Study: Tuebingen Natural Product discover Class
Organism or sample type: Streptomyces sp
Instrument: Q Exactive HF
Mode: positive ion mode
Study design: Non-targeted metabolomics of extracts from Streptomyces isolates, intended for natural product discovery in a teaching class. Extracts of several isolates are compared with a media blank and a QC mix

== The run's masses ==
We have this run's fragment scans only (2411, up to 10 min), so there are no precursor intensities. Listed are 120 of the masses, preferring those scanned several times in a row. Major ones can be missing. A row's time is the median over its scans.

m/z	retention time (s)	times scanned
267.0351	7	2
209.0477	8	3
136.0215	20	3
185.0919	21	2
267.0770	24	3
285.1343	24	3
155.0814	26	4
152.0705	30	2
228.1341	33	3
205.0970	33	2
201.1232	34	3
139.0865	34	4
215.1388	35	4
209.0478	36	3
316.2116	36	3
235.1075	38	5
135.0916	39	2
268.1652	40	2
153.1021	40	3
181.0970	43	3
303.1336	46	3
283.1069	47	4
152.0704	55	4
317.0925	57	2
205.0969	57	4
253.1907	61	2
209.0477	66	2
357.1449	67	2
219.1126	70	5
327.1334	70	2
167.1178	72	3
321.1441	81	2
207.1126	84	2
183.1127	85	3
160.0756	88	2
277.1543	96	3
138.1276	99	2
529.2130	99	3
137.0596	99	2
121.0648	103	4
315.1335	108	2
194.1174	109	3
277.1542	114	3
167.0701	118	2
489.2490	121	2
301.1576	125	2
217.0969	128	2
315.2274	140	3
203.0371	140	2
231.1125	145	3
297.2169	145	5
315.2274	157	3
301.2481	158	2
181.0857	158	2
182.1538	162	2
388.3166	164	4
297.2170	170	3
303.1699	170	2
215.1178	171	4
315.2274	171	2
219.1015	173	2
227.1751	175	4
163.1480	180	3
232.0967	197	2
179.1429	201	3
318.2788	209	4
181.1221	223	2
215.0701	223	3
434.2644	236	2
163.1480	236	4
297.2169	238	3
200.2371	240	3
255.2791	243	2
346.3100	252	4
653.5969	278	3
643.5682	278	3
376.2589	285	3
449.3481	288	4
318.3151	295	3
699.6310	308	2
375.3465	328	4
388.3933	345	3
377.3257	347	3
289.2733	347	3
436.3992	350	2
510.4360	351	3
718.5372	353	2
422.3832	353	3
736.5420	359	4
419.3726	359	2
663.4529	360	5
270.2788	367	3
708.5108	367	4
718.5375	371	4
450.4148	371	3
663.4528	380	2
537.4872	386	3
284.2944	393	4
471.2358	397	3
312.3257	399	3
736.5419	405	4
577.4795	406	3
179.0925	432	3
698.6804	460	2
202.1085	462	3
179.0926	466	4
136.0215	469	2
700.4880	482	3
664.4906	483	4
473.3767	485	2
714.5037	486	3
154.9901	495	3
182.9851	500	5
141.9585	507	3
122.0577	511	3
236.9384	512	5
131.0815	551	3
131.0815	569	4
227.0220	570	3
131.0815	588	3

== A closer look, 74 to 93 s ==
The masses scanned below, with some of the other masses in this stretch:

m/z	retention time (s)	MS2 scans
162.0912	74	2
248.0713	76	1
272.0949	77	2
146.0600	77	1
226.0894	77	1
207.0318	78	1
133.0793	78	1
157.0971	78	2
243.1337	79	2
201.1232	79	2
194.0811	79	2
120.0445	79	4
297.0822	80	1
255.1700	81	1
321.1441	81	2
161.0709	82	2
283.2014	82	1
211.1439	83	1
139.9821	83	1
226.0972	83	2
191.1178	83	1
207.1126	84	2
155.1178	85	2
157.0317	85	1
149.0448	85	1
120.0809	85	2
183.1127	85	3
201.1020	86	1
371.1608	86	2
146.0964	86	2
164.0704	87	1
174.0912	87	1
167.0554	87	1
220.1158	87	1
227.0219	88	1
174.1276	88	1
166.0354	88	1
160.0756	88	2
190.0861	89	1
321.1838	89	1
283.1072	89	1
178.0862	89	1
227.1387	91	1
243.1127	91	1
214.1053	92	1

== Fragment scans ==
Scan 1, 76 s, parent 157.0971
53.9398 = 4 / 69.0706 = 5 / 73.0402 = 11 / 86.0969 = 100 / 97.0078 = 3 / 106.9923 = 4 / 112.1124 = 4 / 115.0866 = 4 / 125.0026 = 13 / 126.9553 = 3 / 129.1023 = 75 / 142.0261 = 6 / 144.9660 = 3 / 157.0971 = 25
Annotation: Ion C7H13N2O2+, likely [M+H]+ of C7H12N2O2; structure open.
Ranked candidates: 5-isobutylhydantoin, CC(C)CC1NC(=O)NC1=O as [M+H]+ (0.14); 5-butan-2-ylimidazolidine-2,4-dione, CCC(C)C1NC(=O)NC1=O as [M+H]+ (0.05); CC(C)CC(NC(N)=O)C(=O)O as [M+H-H2O]+ (0.04); other (0.77)
Peak formulas, by exact mass: 69.0706 C5H9+ (loss of C2H4N2O2); 73.0402 C2H5N2O+ (loss of C5H8O); 86.0969 C5H12N+ (loss of C2HNO2); 129.1023 C6H13N2O+ (loss of CO); 157.0971 precursor

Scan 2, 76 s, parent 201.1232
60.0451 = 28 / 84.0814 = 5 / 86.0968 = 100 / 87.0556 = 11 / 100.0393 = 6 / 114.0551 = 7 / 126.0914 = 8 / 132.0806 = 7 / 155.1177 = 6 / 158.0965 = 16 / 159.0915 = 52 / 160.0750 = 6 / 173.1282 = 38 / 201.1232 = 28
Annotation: Composition C9H17N2O3+; not identified further.
Ranked candidates: Serylleucine, CC(C)CC(NC(=O)C(N)CO)C(=O)O as [M+H-H2O]+ (0.09); CC(C)CC1N=C(O)C(CO)N=C1O as [M+H]+ (0.06); other (0.85)
Peak formulas, by exact mass: 60.0451 C2H6NO+; 84.0814 C5H10N+; 86.0968 C5H12N+; 87.0556 C3H7N2O+; 100.0393 C4H6NO2+; 114.0551 C5H8NO2+ (loss of C4H9NO); 126.0914 C7H12NO+ (loss of C2H5NO2); 155.1177 C8H15N2O+ (loss of CH2O2); 173.1282 C8H17N2O2+ (loss of CO); 201.1232 precursor

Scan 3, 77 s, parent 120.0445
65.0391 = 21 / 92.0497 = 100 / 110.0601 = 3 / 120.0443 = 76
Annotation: Composition C7H6NO+; not identified further. May be an in-source fragment.
Peak formulas, by exact mass: 65.0391 C5H5+ (loss of C2HNO); 92.0497 C6H6N+ (loss of CO); 120.0443 precursor

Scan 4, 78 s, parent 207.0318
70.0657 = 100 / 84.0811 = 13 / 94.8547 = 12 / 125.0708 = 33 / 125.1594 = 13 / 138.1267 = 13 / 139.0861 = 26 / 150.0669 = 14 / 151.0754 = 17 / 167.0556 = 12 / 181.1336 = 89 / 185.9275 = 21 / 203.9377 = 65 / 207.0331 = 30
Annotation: No formula scored well. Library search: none.

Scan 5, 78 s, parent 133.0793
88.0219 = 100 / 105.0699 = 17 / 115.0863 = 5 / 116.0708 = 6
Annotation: Ion C5H13N2S+, likely [M+H]+ of C5H12N2S; structure open.
Ranked candidates for C5H12N2S [M+H]+: Tetramethylthiourea, CN(C)C(=S)N(C)C (0.14); N,N'-Diethylthiourea, CCNC(=S)NCC (0.07); other (0.79)
Peak formulas, by exact mass: 88.0219 C3H6NS+ (loss of C2H7N)

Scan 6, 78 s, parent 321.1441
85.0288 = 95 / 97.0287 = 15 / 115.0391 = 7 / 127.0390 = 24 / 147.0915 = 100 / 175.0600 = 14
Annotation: Ion C16H21N2O5+, likely [M+H]+ of C16H20N2O5; structure open. Likely class: Nucleoside and nucleotide analogues.
Ranked candidates for C16H20N2O5 [M+H]+: CC(=O)OC1C(O)C(CO)OC1n1cnc2cc(C)c(C)cc21 (in silico) (0.13); other (0.87)
Peak formulas, by exact mass: 85.0288 C4H5O2+; 97.0287 C5H5O2+; 115.0391 C5H7O3+; 127.0390 C6H7O3+; 147.0915 C9H11N2+; 175.0600 C7H11O5+

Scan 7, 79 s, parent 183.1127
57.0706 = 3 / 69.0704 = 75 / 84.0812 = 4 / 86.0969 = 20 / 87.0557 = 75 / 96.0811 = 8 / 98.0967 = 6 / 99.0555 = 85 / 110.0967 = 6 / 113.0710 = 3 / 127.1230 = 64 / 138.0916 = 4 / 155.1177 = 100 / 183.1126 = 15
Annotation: Best ion formula, uncertain: C9H15N2O2+.
Peak formulas, by exact mass: 69.0704 C5H9+; 84.0812 C5H10N+ (loss of C4H5NO2); 86.0969 C5H12N+ (loss of C4H3NO2); 87.0557 C3H7N2O+ (loss of C6H8O); 96.0811 C6H10N+ (loss of C3H5NO2); 98.0967 C6H12N+ (loss of C3H3NO2); 99.0555 C4H7N2O+ (loss of C5H8O); 110.0967 C7H12N+ (loss of C2H3NO2); 127.1230 C7H15N2+ (loss of C2O2); 138.0916 C8H12NO+ (loss of CH3NO); 155.1177 C8H15N2O+ (loss of CO); 183.1126 precursor

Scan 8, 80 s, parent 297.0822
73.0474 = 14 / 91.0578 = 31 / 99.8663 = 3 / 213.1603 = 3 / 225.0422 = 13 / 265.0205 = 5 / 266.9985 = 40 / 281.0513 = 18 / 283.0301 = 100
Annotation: Reads as iron adduct ion (FeC10H25O4S+).

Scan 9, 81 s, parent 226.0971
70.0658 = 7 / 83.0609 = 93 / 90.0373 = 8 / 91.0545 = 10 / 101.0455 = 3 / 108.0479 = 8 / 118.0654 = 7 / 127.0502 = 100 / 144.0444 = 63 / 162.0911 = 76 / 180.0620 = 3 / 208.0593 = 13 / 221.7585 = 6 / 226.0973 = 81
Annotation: Ion C13H12N3O+, likely [M+H]+ of C13H11N3O; structure open.

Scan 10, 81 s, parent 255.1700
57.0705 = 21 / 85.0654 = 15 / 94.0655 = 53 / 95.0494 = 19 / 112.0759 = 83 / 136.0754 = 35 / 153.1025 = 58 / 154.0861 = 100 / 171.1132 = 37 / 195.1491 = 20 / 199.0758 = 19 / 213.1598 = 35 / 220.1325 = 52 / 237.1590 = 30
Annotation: Best ion formula, uncertain: C13H23N2O3+.
Peak formulas, by exact mass: 57.0705 C4H9+; 85.0654 C5H9O+; 94.0655 C6H8N+; 95.0494 C6H7O+; 112.0759 C6H10NO+; 136.0754 C8H10NO+; 153.1025 C8H13N2O+; 154.0861 C8H12NO2+; 171.1132 C8H15N2O2+ (loss of C5H8O); 195.1491 C11H19N2O+ (loss of C2H4O2); 213.1598 C11H21N2O2+ (loss of C2H2O); 220.1325 C13H18NO2+ (loss of H2O + NH3); 237.1590 C13H21N2O2+ (loss of H2O)

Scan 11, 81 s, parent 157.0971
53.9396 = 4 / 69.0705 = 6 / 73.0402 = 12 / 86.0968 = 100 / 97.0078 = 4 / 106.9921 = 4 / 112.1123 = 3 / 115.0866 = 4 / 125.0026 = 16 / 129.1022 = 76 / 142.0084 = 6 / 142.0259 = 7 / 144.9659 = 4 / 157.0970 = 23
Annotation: Ion C7H13N2O2+, likely [M+H]+ of C7H12N2O2; structure open.
Ranked candidates: 5-isobutylhydantoin, CC(C)CC1NC(=O)NC1=O as [M+H]+ (0.13); 5-butan-2-ylimidazolidine-2,4-dione, CCC(C)C1NC(=O)NC1=O as [M+H]+ (0.05); CC(C)CC(NC(N)=O)C(=O)O as [M+H-H2O]+ (0.04); other (0.78)
Peak formulas, by exact mass: 69.0705 C5H9+ (loss of C2H4N2O2); 73.0402 C2H5N2O+ (loss of C5H8O); 86.0968 C5H12N+ (loss of C2HNO2); 129.1022 C6H13N2O+ (loss of CO); 157.0970 precursor

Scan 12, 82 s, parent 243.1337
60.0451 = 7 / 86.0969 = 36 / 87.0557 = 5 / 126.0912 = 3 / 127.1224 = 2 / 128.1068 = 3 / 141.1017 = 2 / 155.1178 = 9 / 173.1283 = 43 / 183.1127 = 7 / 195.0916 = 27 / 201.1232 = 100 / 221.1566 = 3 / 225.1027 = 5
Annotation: Composition C11H19N2O4+; not identified further. Likely class: Carboxylic acids and derivatives.
Peak formulas, by exact mass: 60.0451 C2H6NO+; 86.0969 C5H12N+; 87.0557 C3H7N2O+; 155.1178 C8H15N2O+ (loss of C3H4O3); 173.1283 C8H17N2O2+ (loss of C3H2O2); 183.1127 C9H15N2O2+ (loss of C2H4O2); 201.1232 C9H17N2O3+ (loss of C2H2O)

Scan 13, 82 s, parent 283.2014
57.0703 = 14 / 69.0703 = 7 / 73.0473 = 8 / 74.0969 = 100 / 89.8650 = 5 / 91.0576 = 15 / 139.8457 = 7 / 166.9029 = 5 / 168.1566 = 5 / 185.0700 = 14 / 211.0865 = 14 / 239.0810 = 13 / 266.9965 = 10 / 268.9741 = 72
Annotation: Small ions: 74.0969 C4H12N+, 69.0703 C5H9+, 57.0703 C4H9+. No formula scored well. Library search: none.

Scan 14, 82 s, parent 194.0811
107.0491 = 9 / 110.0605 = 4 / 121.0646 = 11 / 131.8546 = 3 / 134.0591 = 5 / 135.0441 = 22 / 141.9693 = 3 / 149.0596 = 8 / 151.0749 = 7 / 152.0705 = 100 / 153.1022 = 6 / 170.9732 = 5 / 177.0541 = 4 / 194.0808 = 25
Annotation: Composition C10H12NO3+; not identified further.
Peak formulas, by exact mass: 107.0491 C7H7O+ (loss of C3H5NO2); 121.0646 C8H9O+ (loss of C2H3NO2); 134.0591 C8H8NO+ (loss of C2H4O2); 135.0441 C8H7O2+ (loss of C2H5NO); 149.0596 C9H9O2+ (loss of CH3NO); 151.0749 C9H11O2+ (loss of HNCO); 152.0705 C8H10NO2+ (loss of C2H2O); 194.0808 precursor

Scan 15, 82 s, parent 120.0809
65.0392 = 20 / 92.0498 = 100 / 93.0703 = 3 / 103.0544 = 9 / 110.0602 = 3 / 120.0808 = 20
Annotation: Composition C8H10N+; not identified further.
Peak formulas, by exact mass: 65.0392 C5H5+ (loss of C3H5N); 92.0498 C6H6N+ (loss of C2H4); 103.0544 C8H7+ (loss of NH3); 120.0808 precursor

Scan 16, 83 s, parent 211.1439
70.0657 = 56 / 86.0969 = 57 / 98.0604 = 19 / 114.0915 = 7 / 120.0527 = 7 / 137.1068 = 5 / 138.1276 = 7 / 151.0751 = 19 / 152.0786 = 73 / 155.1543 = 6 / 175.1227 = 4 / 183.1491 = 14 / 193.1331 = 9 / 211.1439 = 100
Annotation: [M+H]+ of C11H18N2O2; probably Cyclo(proline-leucine), CC(C)CC1NC(=O)C2CCCN2C1=O or a near isomer. Likely class: Carboxylic acids and derivatives.
Peak formulas, by exact mass: 70.0657 C4H8N+; 86.0969 C5H12N+; 98.0604 C5H8NO+; 114.0915 C6H12NO+ (loss of C5H7NO); 137.1068 C8H13N2+ (loss of C3H6O2); 138.1276 C9H16N+ (loss of C2H3NO2); 151.0751 C9H11O2+ (loss of C2H8N2); 155.1543 C9H19N2+ (loss of C2O2); 175.1227 C11H15N2+ (loss of 2 H2O); 183.1491 C10H19N2O+ (loss of CO); 193.1331 C11H17N2O+ (loss of H2O); 211.1439 precursor

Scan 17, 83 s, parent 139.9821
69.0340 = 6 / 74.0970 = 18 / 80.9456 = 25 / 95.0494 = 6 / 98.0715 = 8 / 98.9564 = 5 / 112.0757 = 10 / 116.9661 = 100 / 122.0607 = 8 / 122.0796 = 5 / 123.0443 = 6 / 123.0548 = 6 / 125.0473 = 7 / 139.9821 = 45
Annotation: Reads as inorganic or metal-containing ion. A better scan would help confirm this.

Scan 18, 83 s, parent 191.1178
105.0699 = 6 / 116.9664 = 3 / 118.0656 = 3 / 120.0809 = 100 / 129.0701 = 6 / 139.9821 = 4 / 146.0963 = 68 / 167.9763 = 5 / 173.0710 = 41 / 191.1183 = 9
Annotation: Composition C11H15N2O+; not identified further.
Peak formulas, by exact mass: 105.0699 C8H9+ (loss of C3H6N2O); 120.0809 C8H10N+ (loss of C3H5NO); 129.0701 C10H9+ (loss of CH6N2O); 146.0963 C10H12N+ (loss of CH3NO); 191.1183 precursor

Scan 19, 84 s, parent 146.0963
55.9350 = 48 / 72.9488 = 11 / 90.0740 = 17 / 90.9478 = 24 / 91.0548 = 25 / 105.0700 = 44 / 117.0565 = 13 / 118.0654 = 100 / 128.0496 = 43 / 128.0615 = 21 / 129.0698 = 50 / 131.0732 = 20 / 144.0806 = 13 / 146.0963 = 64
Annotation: Composition C10H12N+; not identified further.
Peak formulas, by exact mass: 91.0548 C7H7+ (loss of C3H5N); 105.0700 C8H9+ (loss of C2H3N); 117.0565 C8H7N+•; 118.0654 C8H8N+ (loss of C2H4); 128.0615 C10H8+•; 129.0698 C10H9+ (loss of NH3); 131.0732 C9H9N+•; 146.0963 precursor

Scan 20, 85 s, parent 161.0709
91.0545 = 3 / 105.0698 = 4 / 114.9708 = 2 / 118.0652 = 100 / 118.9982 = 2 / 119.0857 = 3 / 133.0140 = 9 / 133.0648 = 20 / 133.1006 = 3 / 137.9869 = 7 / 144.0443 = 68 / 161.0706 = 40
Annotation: Ion C9H9N2O+, likely [M+H]+ of C9H8N2O; structure open. Likely class: Indoles and derivatives.
Ranked candidates for C9H8N2O [M+H]+: 1H-indole-3-carboxamide, NC(=O)c1c[nH]c2ccccc12 (0.19); other (0.81)
Peak formulas, by exact mass: 118.0652 C8H8N+ (loss of HNCO); 144.0443 C9H6NO+ (loss of NH3); 161.0706 precursor

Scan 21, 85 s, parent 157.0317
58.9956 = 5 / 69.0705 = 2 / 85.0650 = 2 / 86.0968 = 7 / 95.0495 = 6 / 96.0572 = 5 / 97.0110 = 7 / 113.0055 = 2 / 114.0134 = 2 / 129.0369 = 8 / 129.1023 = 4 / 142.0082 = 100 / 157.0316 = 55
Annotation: Ion C7H9O2S+, likely [M+H]+ of C7H8O2S; structure open.
Peak formulas, by exact mass: 58.9956 C2H3S+ (loss of C5H6O2); 95.0495 C6H7O+ (loss of CH2OS); 97.0110 C5H5S+ (loss of C2H4O2); 129.0369 C6H9OS+ (loss of CO); 142.0082 C6H6O2S+•; 157.0316 precursor

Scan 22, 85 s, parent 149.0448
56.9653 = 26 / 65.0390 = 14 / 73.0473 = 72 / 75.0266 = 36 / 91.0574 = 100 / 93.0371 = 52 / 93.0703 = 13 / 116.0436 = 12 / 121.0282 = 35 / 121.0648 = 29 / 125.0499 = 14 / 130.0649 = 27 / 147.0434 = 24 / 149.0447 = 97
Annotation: No formula scored well. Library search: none.

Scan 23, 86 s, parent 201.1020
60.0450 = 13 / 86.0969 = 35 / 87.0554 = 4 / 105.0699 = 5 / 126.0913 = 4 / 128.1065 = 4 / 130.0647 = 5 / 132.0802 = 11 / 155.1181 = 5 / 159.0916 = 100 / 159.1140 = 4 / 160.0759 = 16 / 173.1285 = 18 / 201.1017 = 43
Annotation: [M+H-H2O]+ of C12H14N2O2; best candidate, uncertain: N-Acetylserotonin, CC(=O)NCCc1c[nH]c2ccc(O)cc12.
Ranked candidates for C12H14N2O2 [M+H-H2O]+: N-Acetylserotonin, CC(=O)NCCc1c[nH]c2ccc(O)cc12 (0.53); other (0.47)
Peak formulas, by exact mass: 60.0450 C2H6NO+; 87.0554 C3H7N2O+; 105.0699 C8H9+ (loss of C4H4N2O); 130.0647 C9H8N+ (loss of C3H5NO); 132.0802 C9H10N+ (loss of C3H3NO); 159.0916 C10H11N2+ (loss of C2H2O); 160.0759 C10H10NO+ (loss of C2H3N); 201.1017 precursor

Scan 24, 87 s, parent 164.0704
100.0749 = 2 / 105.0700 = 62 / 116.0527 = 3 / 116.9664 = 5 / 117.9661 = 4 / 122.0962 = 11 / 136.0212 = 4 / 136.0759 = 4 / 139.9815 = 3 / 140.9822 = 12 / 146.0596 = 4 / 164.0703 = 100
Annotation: Composition C9H10NO2+; not identified further.
Peak formulas, by exact mass: 105.0700 C8H9+ (loss of CHNO2); 136.0759 C8H10NO+ (loss of CO); 146.0596 C9H8NO+ (loss of H2O); 164.0703 precursor

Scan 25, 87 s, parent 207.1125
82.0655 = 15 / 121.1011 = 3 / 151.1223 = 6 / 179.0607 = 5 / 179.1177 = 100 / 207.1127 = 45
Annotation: Composition C11H15N2O2+; not identified further.
Ranked candidates for C11H16N2O3 [M+H-H2O]+: O=C(O)C1CCCN1C(=O)C1=NCCCC1 (in silico) (0.13); other (0.87)
Peak formulas, by exact mass: 82.0655 C5H8N+; 151.1223 C9H15N2+ (loss of C2O2); 179.1177 C10H15N2O+ (loss of CO); 207.1127 precursor

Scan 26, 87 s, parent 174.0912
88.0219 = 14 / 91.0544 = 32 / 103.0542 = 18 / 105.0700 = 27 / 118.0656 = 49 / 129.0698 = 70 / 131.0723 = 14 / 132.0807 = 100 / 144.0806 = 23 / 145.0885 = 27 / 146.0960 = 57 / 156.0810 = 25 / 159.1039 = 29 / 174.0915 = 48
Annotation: Composition C11H12NO+; not identified further.
Peak formulas, by exact mass: 91.0544 C7H7+ (loss of C4H5NO); 103.0542 C8H7+ (loss of C3H5NO); 105.0700 C8H9+ (loss of C3H3NO); 118.0656 C8H8N+ (loss of C3H4O); 129.0698 C10H9+ (loss of CH3NO); 132.0807 C9H10N+ (loss of C2H2O); 144.0806 C10H10N+ (loss of CH2O); 145.0885 C10H11N+•; 146.0960 C10H12N+ (loss of CO); 156.0810 C11H10N+ (loss of H2O); 174.0915 precursor

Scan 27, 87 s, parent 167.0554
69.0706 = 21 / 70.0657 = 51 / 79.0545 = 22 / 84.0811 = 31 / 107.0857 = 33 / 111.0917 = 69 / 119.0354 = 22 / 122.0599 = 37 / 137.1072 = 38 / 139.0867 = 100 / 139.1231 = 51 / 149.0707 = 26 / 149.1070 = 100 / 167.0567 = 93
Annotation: Small ions: 119.0354 C5H3N4+. No formula scored well. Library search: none.

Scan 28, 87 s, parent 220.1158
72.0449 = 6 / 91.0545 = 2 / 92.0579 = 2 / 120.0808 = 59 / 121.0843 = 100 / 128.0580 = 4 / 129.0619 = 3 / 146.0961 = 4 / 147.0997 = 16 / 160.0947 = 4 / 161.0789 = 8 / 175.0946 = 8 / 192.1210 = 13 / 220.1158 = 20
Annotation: Composition C12H15N2O2+; not identified further. What was isolated is the M+1 isotope of that ion.

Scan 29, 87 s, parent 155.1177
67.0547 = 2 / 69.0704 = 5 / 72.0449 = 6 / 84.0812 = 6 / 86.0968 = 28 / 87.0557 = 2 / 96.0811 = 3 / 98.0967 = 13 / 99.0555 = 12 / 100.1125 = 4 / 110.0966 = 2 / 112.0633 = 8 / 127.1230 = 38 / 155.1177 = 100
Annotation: Ion C8H15N2O+, likely [M+H]+ of C8H14N2O; structure open.
Peak formulas, by exact mass: 67.0547 C5H7+ (loss of C3H8N2O); 69.0704 C5H9+ (loss of C3H6N2O); 72.0449 C3H6NO+ (loss of C5H9N); 84.0812 C5H10N+ (loss of C3H5NO); 86.0968 C5H12N+ (loss of C3H3NO); 87.0557 C3H7N2O+ (loss of C5H8); 96.0811 C6H10N+ (loss of C2H5NO); 98.0967 C6H12N+ (loss of C2H3NO); 99.0555 C4H7N2O+ (loss of C4H8); 100.1125 C6H14N+ (loss of C2HNO); 110.0966 C7H12N+ (loss of CH3NO); 127.1230 C7H15N2+ (loss of CO); 155.1177 precursor

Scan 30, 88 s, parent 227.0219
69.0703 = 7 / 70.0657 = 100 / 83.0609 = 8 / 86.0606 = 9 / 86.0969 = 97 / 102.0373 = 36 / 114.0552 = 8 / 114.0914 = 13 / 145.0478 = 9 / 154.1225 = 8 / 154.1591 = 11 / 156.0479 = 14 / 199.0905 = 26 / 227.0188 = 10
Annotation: Small ions: 69.0703 C5H9+. No formula scored well. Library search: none.

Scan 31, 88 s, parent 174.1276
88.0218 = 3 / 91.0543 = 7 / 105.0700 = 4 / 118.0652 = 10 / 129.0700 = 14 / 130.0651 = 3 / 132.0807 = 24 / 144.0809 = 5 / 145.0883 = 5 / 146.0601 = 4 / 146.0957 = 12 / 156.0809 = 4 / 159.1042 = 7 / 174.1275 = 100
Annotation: Composition C12H16N+; not identified further.
Ranked candidates for C12H15N [M+H]+: 2,2,4-Trimethyl-1,2-dihydroquinoline, CC1=CC(C)(C)Nc2ccccc21 (0.15); other (0.85)
Peak formulas, by exact mass: 91.0543 C7H7+ (loss of C5H9N); 105.0700 C8H9+ (loss of C4H7N); 118.0652 C8H8N+ (loss of C4H8); 129.0700 C10H9+ (loss of C2H7N); 130.0651 C9H8N+ (loss of C3H8); 132.0807 C9H10N+ (loss of C3H6); 144.0809 C10H10N+ (loss of C2H6); 145.0883 C10H11N+•; 146.0957 C10H12N+ (loss of C2H4); 159.1042 C11H13N+•; 174.1275 precursor

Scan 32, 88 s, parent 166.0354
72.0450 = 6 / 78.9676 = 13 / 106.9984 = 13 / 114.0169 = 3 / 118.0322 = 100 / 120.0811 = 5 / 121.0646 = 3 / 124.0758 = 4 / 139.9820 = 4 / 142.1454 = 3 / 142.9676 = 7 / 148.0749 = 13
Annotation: Ion C5H12NOS2+, likely [M+H]+ of C5H11NOS2; structure open.
Ranked candidates for C5H11NOS2 [M+H]+: N-[2-(methyldisulfanyl)ethyl]acetamide, CSSCCNC(C)=O (0.48); other (0.52)
Peak formulas, by exact mass: 72.0450 C3H6NO+ (loss of C2H6S2); 78.9676 CH3S2+ (loss of C4H9NO); 106.9984 C3H7S2+ (loss of C2H5NO); 118.0322 C4H8NOS+ (loss of CH4S)

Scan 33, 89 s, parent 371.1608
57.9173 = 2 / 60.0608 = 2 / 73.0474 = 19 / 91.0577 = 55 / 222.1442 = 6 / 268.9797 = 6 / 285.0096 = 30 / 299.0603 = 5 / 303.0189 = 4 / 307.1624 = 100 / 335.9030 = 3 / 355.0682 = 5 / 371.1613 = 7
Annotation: Candidate ion formulas, none certain: C15H28N2NaO5S+, score 0.09. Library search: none.

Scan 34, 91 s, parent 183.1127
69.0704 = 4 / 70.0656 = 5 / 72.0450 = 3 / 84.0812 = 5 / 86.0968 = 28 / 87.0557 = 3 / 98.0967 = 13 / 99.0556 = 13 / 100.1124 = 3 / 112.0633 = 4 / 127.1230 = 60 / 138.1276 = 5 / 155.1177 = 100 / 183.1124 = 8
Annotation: Composition C9H15N2O2+; not identified further. Likely class: Carboxylic acids and derivatives.
Ranked candidates for C9H14N2O2 [M+H]+: Cyclo(dehydroala-Leu), C=C1NC(=O)C(CC(C)C)NC1=O (0.22); Cyclo-(dehydroAla-Ile), C=C1NC(=O)C(C(C)CC)NC1=O (0.04); other (0.74)
Peak formulas, by exact mass: 69.0704 C5H9+; 70.0656 C4H8N+; 84.0812 C5H10N+ (loss of C4H5NO2); 86.0968 C5H12N+ (loss of C4H3NO2); 98.0967 C6H12N+ (loss of C3H3NO2); 99.0556 C4H7N2O+ (loss of C5H8O); 127.1230 C7H15N2+ (loss of C2O2); 155.1177 C8H15N2O+ (loss of CO); 183.1124 precursor

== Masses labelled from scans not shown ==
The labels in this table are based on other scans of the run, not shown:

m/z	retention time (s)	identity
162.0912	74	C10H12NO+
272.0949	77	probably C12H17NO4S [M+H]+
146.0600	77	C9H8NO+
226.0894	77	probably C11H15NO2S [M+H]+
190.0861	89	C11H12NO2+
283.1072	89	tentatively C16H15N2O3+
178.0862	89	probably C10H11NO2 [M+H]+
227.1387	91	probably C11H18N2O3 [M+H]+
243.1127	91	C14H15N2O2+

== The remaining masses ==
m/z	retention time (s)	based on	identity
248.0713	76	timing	probably [M+Na]+ of the molecule that gives 226.0894 (C11H15NO2S)
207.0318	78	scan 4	unknown
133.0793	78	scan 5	probably C5H12N2S [M+H]+
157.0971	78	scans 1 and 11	probably C7H12N2O2 [M+H]+
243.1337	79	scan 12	C11H19N2O4+
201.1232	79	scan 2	C9H17N2O3+
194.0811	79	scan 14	C10H12NO3+
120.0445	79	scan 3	C7H6NO+
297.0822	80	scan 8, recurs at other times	probably an iron adduct ion (perhaps background, or a peak's tail)
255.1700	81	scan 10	tentatively C13H23N2O3+
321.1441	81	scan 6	probably C16H20N2O5 [M+H]+
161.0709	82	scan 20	probably C9H8N2O [M+H]+
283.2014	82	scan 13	unknown
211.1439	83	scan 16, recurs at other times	likely Cyclo(proline-leucine) or an isomer, C11H18N2O2 [M+H]+ (perhaps background, or a peak's tail)
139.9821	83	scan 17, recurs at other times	probably an inorganic or metal-containing ion (perhaps background, or a peak's tail)
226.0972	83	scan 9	probably C13H11N3O [M+H]+
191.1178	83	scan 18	C11H15N2O+
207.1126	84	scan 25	C11H15N2O2+
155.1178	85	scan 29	probably C8H14N2O [M+H]+
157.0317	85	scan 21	probably C7H8O2S [M+H]+
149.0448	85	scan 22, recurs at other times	unknown (perhaps background, or a peak's tail)
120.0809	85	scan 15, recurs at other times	C8H10N+ (perhaps background, or a peak's tail)
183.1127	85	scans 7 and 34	tentatively C9H15N2O2+
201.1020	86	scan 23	tentatively N-Acetylserotonin, C12H14N2O2 [M+H-H2O]+
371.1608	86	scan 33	unknown
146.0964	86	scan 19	C10H12N+
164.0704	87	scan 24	C9H10NO2+
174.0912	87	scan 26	C11H12NO+
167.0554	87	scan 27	unknown
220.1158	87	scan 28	perhaps an isotope peak of C12H15N2O2+
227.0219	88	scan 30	unknown
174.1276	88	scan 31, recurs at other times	C12H16N+ (perhaps background, or a peak's tail)
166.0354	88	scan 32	probably C5H11NOS2 [M+H]+
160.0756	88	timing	probably [M+H-H2O]+ of the molecule that gives 178.0862 (C10H11NO2)
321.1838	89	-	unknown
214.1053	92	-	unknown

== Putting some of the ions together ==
- At 77 s, 2 masses probably come from one molecule, C11H15NO2S: 226.0894 [M+H]+ and 248.0713 [M+Na]+.
- At 89 s, 2 masses probably come from one molecule, C10H11NO2: 178.0862 [M+H]+ and 160.0756 [M+H-H2O]+.